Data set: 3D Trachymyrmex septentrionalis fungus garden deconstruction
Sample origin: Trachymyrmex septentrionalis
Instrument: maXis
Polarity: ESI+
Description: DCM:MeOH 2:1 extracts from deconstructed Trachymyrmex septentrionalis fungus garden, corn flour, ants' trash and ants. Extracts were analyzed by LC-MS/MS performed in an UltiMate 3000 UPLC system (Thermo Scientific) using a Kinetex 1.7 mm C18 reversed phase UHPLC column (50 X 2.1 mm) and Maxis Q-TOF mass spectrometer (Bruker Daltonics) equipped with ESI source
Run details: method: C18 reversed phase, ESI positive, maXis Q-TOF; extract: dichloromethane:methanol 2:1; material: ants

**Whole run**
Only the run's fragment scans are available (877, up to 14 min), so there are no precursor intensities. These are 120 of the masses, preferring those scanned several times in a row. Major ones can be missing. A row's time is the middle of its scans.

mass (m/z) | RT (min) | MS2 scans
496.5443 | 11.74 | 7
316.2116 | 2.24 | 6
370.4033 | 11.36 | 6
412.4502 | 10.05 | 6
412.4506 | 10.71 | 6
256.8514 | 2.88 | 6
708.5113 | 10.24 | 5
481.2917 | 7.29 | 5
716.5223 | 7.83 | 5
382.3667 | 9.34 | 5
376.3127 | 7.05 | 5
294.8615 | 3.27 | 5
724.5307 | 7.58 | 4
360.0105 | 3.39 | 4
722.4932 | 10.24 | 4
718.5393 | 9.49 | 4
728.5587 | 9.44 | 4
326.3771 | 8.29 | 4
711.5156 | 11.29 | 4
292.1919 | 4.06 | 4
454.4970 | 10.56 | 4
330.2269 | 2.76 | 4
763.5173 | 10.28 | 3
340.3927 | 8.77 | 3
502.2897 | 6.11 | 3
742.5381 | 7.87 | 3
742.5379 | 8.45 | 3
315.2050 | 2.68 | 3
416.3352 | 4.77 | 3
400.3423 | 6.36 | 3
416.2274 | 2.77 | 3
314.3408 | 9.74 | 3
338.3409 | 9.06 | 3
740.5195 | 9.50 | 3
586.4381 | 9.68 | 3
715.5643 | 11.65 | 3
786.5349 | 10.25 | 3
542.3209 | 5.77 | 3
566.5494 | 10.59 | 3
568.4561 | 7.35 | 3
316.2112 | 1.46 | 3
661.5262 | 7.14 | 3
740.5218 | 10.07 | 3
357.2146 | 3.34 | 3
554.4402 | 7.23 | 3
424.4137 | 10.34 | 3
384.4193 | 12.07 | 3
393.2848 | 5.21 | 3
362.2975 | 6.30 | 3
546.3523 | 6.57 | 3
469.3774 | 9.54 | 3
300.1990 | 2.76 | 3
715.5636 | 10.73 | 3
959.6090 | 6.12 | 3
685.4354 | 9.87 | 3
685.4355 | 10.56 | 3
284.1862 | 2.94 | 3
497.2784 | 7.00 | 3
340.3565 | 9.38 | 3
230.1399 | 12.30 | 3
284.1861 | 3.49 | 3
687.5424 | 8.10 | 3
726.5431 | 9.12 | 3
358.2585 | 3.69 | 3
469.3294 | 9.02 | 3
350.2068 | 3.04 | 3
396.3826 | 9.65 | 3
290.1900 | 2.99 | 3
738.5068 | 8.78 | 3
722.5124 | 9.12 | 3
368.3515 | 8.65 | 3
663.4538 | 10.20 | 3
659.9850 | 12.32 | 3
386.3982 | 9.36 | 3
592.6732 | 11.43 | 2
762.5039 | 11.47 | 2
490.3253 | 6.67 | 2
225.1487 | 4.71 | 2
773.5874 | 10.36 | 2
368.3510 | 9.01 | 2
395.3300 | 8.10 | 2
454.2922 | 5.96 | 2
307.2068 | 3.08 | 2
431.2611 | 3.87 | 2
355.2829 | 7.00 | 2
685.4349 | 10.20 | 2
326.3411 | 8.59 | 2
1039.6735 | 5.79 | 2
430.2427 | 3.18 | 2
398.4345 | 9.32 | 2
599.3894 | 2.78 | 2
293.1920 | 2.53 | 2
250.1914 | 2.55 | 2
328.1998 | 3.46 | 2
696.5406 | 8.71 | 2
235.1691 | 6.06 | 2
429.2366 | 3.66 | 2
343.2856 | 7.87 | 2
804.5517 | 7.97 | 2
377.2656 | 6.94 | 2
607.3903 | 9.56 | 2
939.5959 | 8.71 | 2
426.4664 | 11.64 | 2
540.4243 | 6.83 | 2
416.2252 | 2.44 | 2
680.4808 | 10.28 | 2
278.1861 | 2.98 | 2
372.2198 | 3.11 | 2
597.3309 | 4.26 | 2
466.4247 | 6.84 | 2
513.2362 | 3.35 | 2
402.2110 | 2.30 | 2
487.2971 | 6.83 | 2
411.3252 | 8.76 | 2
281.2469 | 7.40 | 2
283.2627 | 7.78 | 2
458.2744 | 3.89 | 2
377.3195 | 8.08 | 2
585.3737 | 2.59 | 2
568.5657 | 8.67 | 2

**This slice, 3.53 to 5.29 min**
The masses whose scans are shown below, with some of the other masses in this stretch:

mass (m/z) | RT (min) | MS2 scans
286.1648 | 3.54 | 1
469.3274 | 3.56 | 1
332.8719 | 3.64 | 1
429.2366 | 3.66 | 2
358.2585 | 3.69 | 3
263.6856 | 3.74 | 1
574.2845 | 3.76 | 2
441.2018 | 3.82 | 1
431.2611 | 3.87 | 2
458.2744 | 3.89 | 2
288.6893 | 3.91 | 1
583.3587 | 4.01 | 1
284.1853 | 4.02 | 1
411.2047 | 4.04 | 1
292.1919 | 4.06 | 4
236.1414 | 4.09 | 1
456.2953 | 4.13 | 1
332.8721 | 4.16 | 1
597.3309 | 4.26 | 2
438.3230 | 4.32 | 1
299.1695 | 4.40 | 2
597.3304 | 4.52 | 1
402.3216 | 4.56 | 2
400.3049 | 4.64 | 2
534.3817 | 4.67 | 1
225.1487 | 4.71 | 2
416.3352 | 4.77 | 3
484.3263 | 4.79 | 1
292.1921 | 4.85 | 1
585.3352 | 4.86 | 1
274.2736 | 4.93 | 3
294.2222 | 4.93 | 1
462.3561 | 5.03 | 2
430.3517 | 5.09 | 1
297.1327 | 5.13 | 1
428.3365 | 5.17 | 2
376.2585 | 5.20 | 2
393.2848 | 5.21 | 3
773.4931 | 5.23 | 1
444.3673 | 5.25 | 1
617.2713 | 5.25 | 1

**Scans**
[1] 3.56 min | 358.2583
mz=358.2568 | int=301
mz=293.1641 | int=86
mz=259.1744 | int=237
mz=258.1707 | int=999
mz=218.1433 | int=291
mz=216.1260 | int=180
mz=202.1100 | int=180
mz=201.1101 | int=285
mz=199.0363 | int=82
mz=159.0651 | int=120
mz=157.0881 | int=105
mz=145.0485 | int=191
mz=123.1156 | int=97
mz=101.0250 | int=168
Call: Best ion formula, uncertain: C19H36NO5+. This scan alone may not settle the call.

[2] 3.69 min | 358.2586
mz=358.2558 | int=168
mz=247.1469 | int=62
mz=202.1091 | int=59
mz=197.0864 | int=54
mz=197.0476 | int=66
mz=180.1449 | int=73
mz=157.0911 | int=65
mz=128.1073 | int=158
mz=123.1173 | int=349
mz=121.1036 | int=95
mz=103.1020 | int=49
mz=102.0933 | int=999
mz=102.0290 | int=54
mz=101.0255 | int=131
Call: Best ion formula, uncertain: C19H36NO5+. This scan alone may not settle the call. Much of the strong signal is not assigned to this ion.

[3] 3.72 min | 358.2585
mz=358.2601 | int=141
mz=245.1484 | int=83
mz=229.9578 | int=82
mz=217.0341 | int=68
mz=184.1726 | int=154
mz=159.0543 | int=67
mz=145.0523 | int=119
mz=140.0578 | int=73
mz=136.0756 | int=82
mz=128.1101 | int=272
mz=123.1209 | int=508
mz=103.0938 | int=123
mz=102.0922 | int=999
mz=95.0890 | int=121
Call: Best ion formula, uncertain: C19H36NO5+.

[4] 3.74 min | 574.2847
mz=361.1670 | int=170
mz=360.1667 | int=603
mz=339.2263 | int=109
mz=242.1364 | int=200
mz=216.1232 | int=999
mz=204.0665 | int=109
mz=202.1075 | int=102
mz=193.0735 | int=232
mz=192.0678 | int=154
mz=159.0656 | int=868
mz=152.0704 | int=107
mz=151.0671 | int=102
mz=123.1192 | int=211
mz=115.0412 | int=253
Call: Best ion formula, uncertain: C27H44NO12+. This scan alone may not settle the call.
Assigned peaks: 360.1667 C16H26NO8+; 216.1232 C10H18NO4+; 204.0665 C11H10NO3+; 202.1075 C9H16NO4+; 193.0735 C10H11NO3+•; 159.0656 C7H11O4+; 152.0704 C8H10NO2+; 115.0412 C8H5N+•

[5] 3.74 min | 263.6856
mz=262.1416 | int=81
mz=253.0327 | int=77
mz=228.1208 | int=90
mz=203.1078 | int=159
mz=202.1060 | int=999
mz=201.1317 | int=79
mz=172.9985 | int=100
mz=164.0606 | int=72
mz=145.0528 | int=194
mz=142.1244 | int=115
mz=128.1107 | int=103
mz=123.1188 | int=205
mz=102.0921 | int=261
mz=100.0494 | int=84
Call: No confident formula. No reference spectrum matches.

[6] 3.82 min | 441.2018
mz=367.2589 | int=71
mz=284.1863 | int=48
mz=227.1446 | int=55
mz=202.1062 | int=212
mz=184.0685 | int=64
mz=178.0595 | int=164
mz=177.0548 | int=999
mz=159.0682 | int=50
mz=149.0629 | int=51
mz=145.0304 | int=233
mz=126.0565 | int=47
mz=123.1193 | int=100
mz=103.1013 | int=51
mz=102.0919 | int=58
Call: [M+H]+ of C24H28N2O6; a weak lead is Diferuloyl putrescine, COc1cc(C=CC(=O)NCCCCNC(=O)C=Cc2ccc(O)c(OC)c2)ccc1O or something close to it. Likely class: Cinnamic acids and derivatives.
Assigned peaks: 177.0548 C10H9O3+; 102.0919 C5H12NO+
Candidates for C24H28N2O6 [M+H]+, with the chance of each: Diferuloyl putrescine, COc1cc(C=CC(=O)NCCCCNC(=O)C=Cc2ccc(O)c(OC)c2)ccc1O 45%; none of these 55%

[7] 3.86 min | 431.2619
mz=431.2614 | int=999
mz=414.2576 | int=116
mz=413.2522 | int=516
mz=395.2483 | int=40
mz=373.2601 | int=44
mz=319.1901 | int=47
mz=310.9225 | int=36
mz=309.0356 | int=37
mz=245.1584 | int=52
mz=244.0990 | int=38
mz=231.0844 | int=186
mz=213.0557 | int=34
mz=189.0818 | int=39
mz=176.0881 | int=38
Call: Ion C20H40NaO8+, likely [M+Na]+ of C20H40O8; structure open. This scan alone may not settle the call.
Assigned peaks: 431.2614 C20H40NaO8+ (precursor); 413.2522 C20H38NaO7+; 373.2601 C20H37O6+; 231.0844 C8H16NaO6+

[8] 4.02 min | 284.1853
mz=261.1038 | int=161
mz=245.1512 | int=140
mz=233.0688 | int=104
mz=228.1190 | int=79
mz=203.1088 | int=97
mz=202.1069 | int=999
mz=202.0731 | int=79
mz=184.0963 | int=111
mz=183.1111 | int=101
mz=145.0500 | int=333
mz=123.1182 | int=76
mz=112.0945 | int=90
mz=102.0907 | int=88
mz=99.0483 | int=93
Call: Best ion formula, uncertain: C15H26NO4+.
Assigned peaks: 202.1069 C9H16NO4+; 184.0963 C9H14NO3+; 145.0500 C6H9O4+; 102.0907 C5H12NO+

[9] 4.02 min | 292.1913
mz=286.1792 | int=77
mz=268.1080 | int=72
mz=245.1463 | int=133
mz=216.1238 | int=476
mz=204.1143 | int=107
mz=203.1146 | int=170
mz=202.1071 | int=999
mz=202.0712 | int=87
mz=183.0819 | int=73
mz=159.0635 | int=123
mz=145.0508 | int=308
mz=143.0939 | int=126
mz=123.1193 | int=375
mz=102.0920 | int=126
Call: Small ions: 102.0920 C5H12NO+. No confident formula. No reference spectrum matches.

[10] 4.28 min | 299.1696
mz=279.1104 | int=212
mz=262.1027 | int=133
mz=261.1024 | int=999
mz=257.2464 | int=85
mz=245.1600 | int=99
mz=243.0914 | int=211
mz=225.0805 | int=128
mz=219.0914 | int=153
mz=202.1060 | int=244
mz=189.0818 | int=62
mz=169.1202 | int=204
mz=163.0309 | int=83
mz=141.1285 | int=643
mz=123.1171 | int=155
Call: Small ions: 123.1171 C9H15+. No confident formula. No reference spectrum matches.

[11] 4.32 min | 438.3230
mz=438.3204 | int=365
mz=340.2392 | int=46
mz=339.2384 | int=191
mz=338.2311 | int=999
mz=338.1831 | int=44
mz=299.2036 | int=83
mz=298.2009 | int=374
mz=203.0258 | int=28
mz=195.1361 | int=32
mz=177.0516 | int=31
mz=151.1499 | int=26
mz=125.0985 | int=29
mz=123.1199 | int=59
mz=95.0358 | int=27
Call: Tentative formulas, best first: C25H44NO5+, score 0.09. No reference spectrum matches.

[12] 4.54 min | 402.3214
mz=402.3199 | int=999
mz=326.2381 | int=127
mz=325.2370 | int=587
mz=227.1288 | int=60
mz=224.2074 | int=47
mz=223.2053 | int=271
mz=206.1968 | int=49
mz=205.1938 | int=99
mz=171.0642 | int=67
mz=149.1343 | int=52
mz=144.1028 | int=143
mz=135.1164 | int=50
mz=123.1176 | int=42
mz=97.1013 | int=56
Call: Likely the lipid CAR 15:0;O (C22H43NO5, [M+H]+).
Assigned peaks: 402.3199 C22H44NO5+ (precursor); 325.2370 C19H33O4+; 223.2053 C15H27O+; 144.1028 C7H14NO2+; 135.1164 C10H15+; 123.1176 C9H15+; 97.1013 C7H13+

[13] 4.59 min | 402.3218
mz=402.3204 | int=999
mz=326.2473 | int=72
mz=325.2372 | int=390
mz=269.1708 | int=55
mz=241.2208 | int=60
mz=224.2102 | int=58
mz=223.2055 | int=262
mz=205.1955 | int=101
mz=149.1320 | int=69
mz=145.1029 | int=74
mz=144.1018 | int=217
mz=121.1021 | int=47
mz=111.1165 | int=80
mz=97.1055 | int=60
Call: Likely the lipid CAR 15:0;O (C22H43NO5, [M+H]+).
Assigned peaks: 402.3204 C22H44NO5+ (precursor); 325.2372 C19H33O4+; 223.2055 C15H27O+; 205.1955 C15H25+; 149.1320 C11H17+; 144.1018 C7H14NO2+; 121.1021 C9H13+; 111.1165 C8H15+

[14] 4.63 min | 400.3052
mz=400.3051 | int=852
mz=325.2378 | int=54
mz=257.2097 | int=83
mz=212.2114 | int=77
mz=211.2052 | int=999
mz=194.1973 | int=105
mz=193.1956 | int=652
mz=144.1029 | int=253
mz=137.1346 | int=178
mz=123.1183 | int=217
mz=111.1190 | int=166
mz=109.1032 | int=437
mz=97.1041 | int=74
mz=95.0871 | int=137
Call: Best ion formula, uncertain: C22H42NO5+.
Assigned peaks: 400.3051 C22H42NO5+ (precursor); 325.2378 C19H33O4+; 211.2052 C14H27O+; 193.1956 C14H25+; 144.1029 C7H14NO2+

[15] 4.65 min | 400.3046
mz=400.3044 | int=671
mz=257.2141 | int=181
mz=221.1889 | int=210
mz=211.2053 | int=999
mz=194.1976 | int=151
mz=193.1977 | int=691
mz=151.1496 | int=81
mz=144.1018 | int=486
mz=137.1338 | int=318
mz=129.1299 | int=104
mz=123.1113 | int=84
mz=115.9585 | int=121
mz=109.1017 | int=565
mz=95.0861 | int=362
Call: Best ion formula, uncertain: C22H42NO5+.
Assigned peaks: 400.3044 C22H42NO5+ (precursor); 211.2053 C14H27O+; 144.1018 C7H14NO2+; 109.1017 C8H13+; 95.0861 C7H11+

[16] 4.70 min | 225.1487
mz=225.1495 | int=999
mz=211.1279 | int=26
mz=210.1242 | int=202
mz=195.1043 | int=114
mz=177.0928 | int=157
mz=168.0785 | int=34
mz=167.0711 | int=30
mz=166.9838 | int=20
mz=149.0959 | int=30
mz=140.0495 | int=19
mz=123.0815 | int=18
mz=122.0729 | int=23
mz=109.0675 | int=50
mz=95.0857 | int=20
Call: Ion formula C13H21O3+; adduct and structure open. This scan alone may not settle the call.

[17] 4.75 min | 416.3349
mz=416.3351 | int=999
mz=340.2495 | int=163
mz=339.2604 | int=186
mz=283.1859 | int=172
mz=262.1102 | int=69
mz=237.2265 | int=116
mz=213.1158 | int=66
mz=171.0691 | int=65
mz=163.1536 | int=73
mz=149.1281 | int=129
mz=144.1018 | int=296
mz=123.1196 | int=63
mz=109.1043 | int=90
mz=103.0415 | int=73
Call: Best ion formula, uncertain: C23H46NO5+. This scan alone may not settle the call.

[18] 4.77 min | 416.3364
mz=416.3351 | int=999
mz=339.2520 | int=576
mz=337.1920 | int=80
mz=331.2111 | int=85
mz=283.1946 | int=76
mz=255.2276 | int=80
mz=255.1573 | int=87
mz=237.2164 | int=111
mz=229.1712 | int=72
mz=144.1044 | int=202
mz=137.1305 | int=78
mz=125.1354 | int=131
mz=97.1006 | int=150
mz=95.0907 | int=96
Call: Best ion formula, uncertain: C23H46NO5+.

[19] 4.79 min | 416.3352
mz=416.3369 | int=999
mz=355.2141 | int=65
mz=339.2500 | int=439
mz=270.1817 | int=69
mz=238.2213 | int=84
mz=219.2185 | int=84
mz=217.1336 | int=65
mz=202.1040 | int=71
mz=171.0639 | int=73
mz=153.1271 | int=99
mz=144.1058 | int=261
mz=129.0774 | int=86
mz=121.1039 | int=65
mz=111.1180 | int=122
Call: Best ion formula, uncertain: C23H46NO5+. This scan alone may not settle the call.

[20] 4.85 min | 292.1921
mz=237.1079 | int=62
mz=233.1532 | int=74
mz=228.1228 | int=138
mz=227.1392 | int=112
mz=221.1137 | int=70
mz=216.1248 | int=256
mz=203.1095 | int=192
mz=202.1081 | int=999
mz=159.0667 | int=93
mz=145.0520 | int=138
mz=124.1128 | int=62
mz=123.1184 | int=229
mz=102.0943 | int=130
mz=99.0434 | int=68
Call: Best ion formula, uncertain: C17H26NO3+. This scan alone may not settle the call. Much of the strong signal is not assigned to this ion.

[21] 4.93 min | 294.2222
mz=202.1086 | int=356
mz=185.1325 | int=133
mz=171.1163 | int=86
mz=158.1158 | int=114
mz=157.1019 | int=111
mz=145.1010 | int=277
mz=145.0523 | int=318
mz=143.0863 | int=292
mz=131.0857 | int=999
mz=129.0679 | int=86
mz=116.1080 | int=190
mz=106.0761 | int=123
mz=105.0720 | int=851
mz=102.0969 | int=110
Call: Best ion formula, uncertain: C21H28N+. This scan alone may not settle the call. Much of the strong signal is not assigned to this ion.

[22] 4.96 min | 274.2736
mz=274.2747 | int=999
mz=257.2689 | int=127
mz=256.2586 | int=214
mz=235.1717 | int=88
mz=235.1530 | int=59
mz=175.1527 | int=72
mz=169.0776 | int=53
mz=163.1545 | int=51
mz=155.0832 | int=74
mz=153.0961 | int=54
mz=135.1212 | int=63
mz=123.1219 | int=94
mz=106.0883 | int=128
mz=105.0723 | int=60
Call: Best ion formula, uncertain: C16H36NO2+.

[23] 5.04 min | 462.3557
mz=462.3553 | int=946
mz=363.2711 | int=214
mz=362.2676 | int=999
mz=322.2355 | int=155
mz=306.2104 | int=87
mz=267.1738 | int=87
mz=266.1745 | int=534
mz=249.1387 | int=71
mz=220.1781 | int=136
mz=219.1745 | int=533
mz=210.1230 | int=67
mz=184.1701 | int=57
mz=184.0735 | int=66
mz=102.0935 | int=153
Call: Best ion formula, uncertain: C28H48NO4+. This scan alone may not settle the call.
Assigned peaks: 462.3553 C28H48NO4+ (precursor); 362.2676 C22H36NO3+; 266.1745 C15H24NO3+; 219.1745 C15H23O+; 184.1701 C11H22NO+

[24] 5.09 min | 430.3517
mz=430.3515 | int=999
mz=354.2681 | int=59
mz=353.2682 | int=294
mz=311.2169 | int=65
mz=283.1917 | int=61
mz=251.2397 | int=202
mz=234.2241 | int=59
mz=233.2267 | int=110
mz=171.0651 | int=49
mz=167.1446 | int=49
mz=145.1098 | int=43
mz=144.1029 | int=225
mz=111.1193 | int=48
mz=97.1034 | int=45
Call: Ion C24H48NO5+, likely [M+H]+ of C24H47NO5; structure open. Likely class: Fatty Acyls.
Assigned peaks: 430.3515 C24H48NO5+ (precursor); 353.2682 C21H37O4+; 233.2267 C17H29+; 171.0651 C8H11O4+; 144.1029 C7H14NO2+

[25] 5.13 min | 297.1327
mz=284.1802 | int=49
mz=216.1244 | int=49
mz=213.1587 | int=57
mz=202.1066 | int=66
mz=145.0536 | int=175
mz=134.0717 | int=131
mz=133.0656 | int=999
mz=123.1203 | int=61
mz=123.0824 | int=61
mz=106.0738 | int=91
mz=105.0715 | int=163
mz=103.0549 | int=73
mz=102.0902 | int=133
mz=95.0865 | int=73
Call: Small ions: 103.0549 C8H7+, 95.0865 C7H11+. No confident formula. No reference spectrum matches.

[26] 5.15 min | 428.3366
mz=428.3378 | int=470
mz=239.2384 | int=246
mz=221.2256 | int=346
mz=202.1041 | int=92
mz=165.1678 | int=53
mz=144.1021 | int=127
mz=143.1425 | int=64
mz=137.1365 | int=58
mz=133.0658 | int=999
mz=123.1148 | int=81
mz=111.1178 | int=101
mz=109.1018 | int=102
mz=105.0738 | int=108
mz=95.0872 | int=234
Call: Small ions: 144.1021 C7H14NO2+, 109.1018 C8H13+. No confident formula. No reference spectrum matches.

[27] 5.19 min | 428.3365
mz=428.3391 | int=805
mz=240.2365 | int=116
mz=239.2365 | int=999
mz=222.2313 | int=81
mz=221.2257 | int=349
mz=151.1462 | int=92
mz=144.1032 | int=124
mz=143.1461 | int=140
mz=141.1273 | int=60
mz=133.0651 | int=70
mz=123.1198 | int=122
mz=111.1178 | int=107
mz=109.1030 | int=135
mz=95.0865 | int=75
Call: Tentative formulas, best first: C24H46NO5+, score 0.36. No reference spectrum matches.

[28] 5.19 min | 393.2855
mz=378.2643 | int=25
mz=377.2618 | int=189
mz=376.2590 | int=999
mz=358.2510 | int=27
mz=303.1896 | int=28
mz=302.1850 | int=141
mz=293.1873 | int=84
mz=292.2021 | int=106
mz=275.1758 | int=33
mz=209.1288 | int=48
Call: [M+NH4]+ of C21H33N3O3; best candidate, uncertain: CC(C)(C)C(=O)Nc1cc(NC(=O)C(C)(C)C)cc(NC(=O)C(C)(C)C)c1. Likely class: Benzene and substituted derivatives.
Assigned peaks: 376.2590 C21H34N3O3+; 293.1873 C16H25N2O3+; 292.2021 C16H26N3O2+; 209.1288 C11H17N2O2+
Candidates for C21H33N3O3 [M+NH4]+, with the chance of each: CC(C)(C)C(=O)Nc1cc(NC(=O)C(C)(C)C)cc(NC(=O)C(C)(C)C)c1 67%; N-[3,5-bis(2-methylbutanoylamino)phenyl]-2-methylbutanamide, CCC(C)C(=O)Nc1cc(NC(=O)C(C)CC)cc(NC(=O)C(C)CC)c1 5%; none of these 28%

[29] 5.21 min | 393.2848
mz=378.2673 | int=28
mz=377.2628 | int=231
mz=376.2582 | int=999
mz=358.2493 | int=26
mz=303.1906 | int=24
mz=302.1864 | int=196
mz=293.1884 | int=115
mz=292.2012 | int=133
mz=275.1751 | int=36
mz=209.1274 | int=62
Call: [M+NH4]+ of C21H33N3O3; best candidate, uncertain: CC(C)(C)C(=O)Nc1cc(NC(=O)C(C)(C)C)cc(NC(=O)C(C)(C)C)c1. Likely class: Benzene and substituted derivatives.
Assigned peaks: 376.2582 C21H34N3O3+; 302.1864 C19H26O3+•; 293.1884 C19H23N3+•; 292.2012 C16H26N3O2+
Candidates for C21H33N3O3 [M+NH4]+, with the chance of each: CC(C)(C)C(=O)Nc1cc(NC(=O)C(C)(C)C)cc(NC(=O)C(C)(C)C)c1 67%; N-[3,5-bis(2-methylbutanoylamino)phenyl]-2-methylbutanamide, CCC(C)C(=O)Nc1cc(NC(=O)C(C)CC)cc(NC(=O)C(C)CC)c1 5%; none of these 28%

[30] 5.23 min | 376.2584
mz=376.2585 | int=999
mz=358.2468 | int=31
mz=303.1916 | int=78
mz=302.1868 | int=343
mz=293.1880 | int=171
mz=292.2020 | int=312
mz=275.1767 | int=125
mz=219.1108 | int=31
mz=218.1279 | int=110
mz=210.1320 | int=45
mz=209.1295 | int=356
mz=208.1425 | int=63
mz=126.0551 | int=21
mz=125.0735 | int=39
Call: Appears at about the same time as scan 28, and the two masses fit one molecule, C21H33N3O3, as [M+NH4]+ there and [M+H]+ here. [M+H]+ of C21H33N3O3; best candidate, uncertain: CC(C)(C)C(=O)Nc1cc(NC(=O)C(C)(C)C)cc(NC(=O)C(C)(C)C)c1. Likely class: Benzene and substituted derivatives.
Assigned peaks: 376.2585 C21H34N3O3+ (precursor); 302.1868 C17H24N3O2+; 293.1880 C19H23N3+•; 292.2020 C16H26N3O2+; 275.1767 C16H23N2O2+; 218.1279 C12H16N3O+; 209.1295 C11H17N2O2+; 126.0551 C6H8NO2+
Candidates for C21H33N3O3 [M+H]+, with the chance of each: CC(C)(C)C(=O)Nc1cc(NC(=O)C(C)(C)C)cc(NC(=O)C(C)(C)C)c1 70%; none of these 30%

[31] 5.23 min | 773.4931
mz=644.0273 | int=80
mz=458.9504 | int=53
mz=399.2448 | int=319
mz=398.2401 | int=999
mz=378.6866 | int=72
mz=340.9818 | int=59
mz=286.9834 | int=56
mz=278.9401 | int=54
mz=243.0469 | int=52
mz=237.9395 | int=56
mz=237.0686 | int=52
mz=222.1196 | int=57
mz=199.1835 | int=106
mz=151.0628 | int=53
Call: Appears at about the same time as scan 28, and together they fit one molecule, C21H33N3O3, as [M+NH4]+ there and [2M+Na]+ here. [2M+Na]+ of C21H33N3O3; best candidate, uncertain: CC(C)(C)C(=O)Nc1cc(NC(=O)C(C)(C)C)cc(NC(=O)C(C)(C)C)c1. Likely class: Benzene and substituted derivatives. Another ion of the same compound would help confirm this.
Assigned peaks: 243.0469 C6H7N6O5+; 222.1196 C6H16N5O4+

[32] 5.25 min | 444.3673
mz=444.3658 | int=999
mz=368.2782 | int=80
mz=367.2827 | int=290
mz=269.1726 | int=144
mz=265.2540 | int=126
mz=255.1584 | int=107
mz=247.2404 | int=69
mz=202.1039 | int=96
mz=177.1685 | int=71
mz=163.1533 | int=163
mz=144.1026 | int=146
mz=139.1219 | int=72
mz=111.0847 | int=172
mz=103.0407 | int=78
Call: Small ions: 144.1026 C7H14NO2+. No confident formula. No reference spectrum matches.

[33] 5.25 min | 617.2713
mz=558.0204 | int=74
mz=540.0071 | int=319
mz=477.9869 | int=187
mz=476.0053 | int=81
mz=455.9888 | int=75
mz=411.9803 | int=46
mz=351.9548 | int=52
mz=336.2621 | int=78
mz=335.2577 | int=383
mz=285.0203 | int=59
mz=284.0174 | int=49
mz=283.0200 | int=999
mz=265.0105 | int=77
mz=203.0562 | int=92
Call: Ion C27H47NaO12P+, likely [M+Na]+ of C27H47O12P; structure open. Likely class: Glycerophospholipids.
Assigned peaks: 283.0200 C6H13NaO9P+; 203.0562 C8H11O6+

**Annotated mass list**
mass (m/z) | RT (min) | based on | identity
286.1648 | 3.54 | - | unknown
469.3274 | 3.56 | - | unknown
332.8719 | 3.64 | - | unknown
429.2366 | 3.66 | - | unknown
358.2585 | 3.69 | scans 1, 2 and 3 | tentatively C19H36NO5+
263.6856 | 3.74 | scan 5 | unknown
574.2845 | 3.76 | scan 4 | tentatively C27H44NO12+
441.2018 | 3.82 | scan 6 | tentatively Diferuloyl putrescine or an isomer, C24H28N2O6 [M+H]+
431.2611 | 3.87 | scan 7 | probably C20H40O8 [M+Na]+
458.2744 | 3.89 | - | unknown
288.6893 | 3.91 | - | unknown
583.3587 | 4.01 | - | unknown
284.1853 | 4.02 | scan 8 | tentatively C15H26NO4+
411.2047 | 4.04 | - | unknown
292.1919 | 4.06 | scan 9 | unknown
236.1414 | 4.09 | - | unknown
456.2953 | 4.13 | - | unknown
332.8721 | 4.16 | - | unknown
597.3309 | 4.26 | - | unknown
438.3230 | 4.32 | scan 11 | unknown
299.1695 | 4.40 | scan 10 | unknown
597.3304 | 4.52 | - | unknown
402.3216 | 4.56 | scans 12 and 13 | likely CAR 15:0;O, C22H43NO5 [M+H]+
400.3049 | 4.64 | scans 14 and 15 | tentatively C22H42NO5+
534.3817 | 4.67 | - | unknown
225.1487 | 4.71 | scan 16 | probably C13H21O3+
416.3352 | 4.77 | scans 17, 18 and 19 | tentatively C23H46NO5+
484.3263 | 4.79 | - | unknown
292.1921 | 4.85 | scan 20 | tentatively C17H26NO3+ (the spectrum may be mixed)
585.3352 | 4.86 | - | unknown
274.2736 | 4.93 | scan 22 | tentatively C16H36NO2+
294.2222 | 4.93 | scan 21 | tentatively C21H28N+ (the spectrum may be mixed)
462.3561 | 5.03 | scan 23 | tentatively C28H48NO4+
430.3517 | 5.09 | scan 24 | probably C24H47NO5 [M+H]+
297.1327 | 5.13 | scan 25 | unknown
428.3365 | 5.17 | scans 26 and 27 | unknown
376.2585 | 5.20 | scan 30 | tentatively CC(C)(C)C(=O)Nc1cc(NC(=O)C(C)(C)C)cc(NC(=O)C(C)(C)C)c1, C21H33N3O3 [M+H]+, usually a lab contaminant
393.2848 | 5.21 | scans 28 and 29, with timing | probably [M+NH4]+ of the molecule that gives 376.2585 (C21H33N3O3), usually a lab contaminant
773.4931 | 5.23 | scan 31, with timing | probably [2M+Na]+ of the molecule that gives 376.2585 (C21H33N3O3), usually a lab contaminant
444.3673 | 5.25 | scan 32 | unknown
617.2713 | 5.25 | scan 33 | probably C27H47O12P [M+Na]+

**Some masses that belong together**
- At 5.20 min, 3 masses probably come from one molecule, tentatively CC(C)(C)C(=O)Nc1cc(NC(=O)C(C)(C)C)cc(NC(=O)C(C)(C)C)c1 (C21H33N3O3), usually a lab contaminant: 376.2585 [M+H]+, 393.2848 [M+NH4]+ and 773.4931 [2M+Na]+.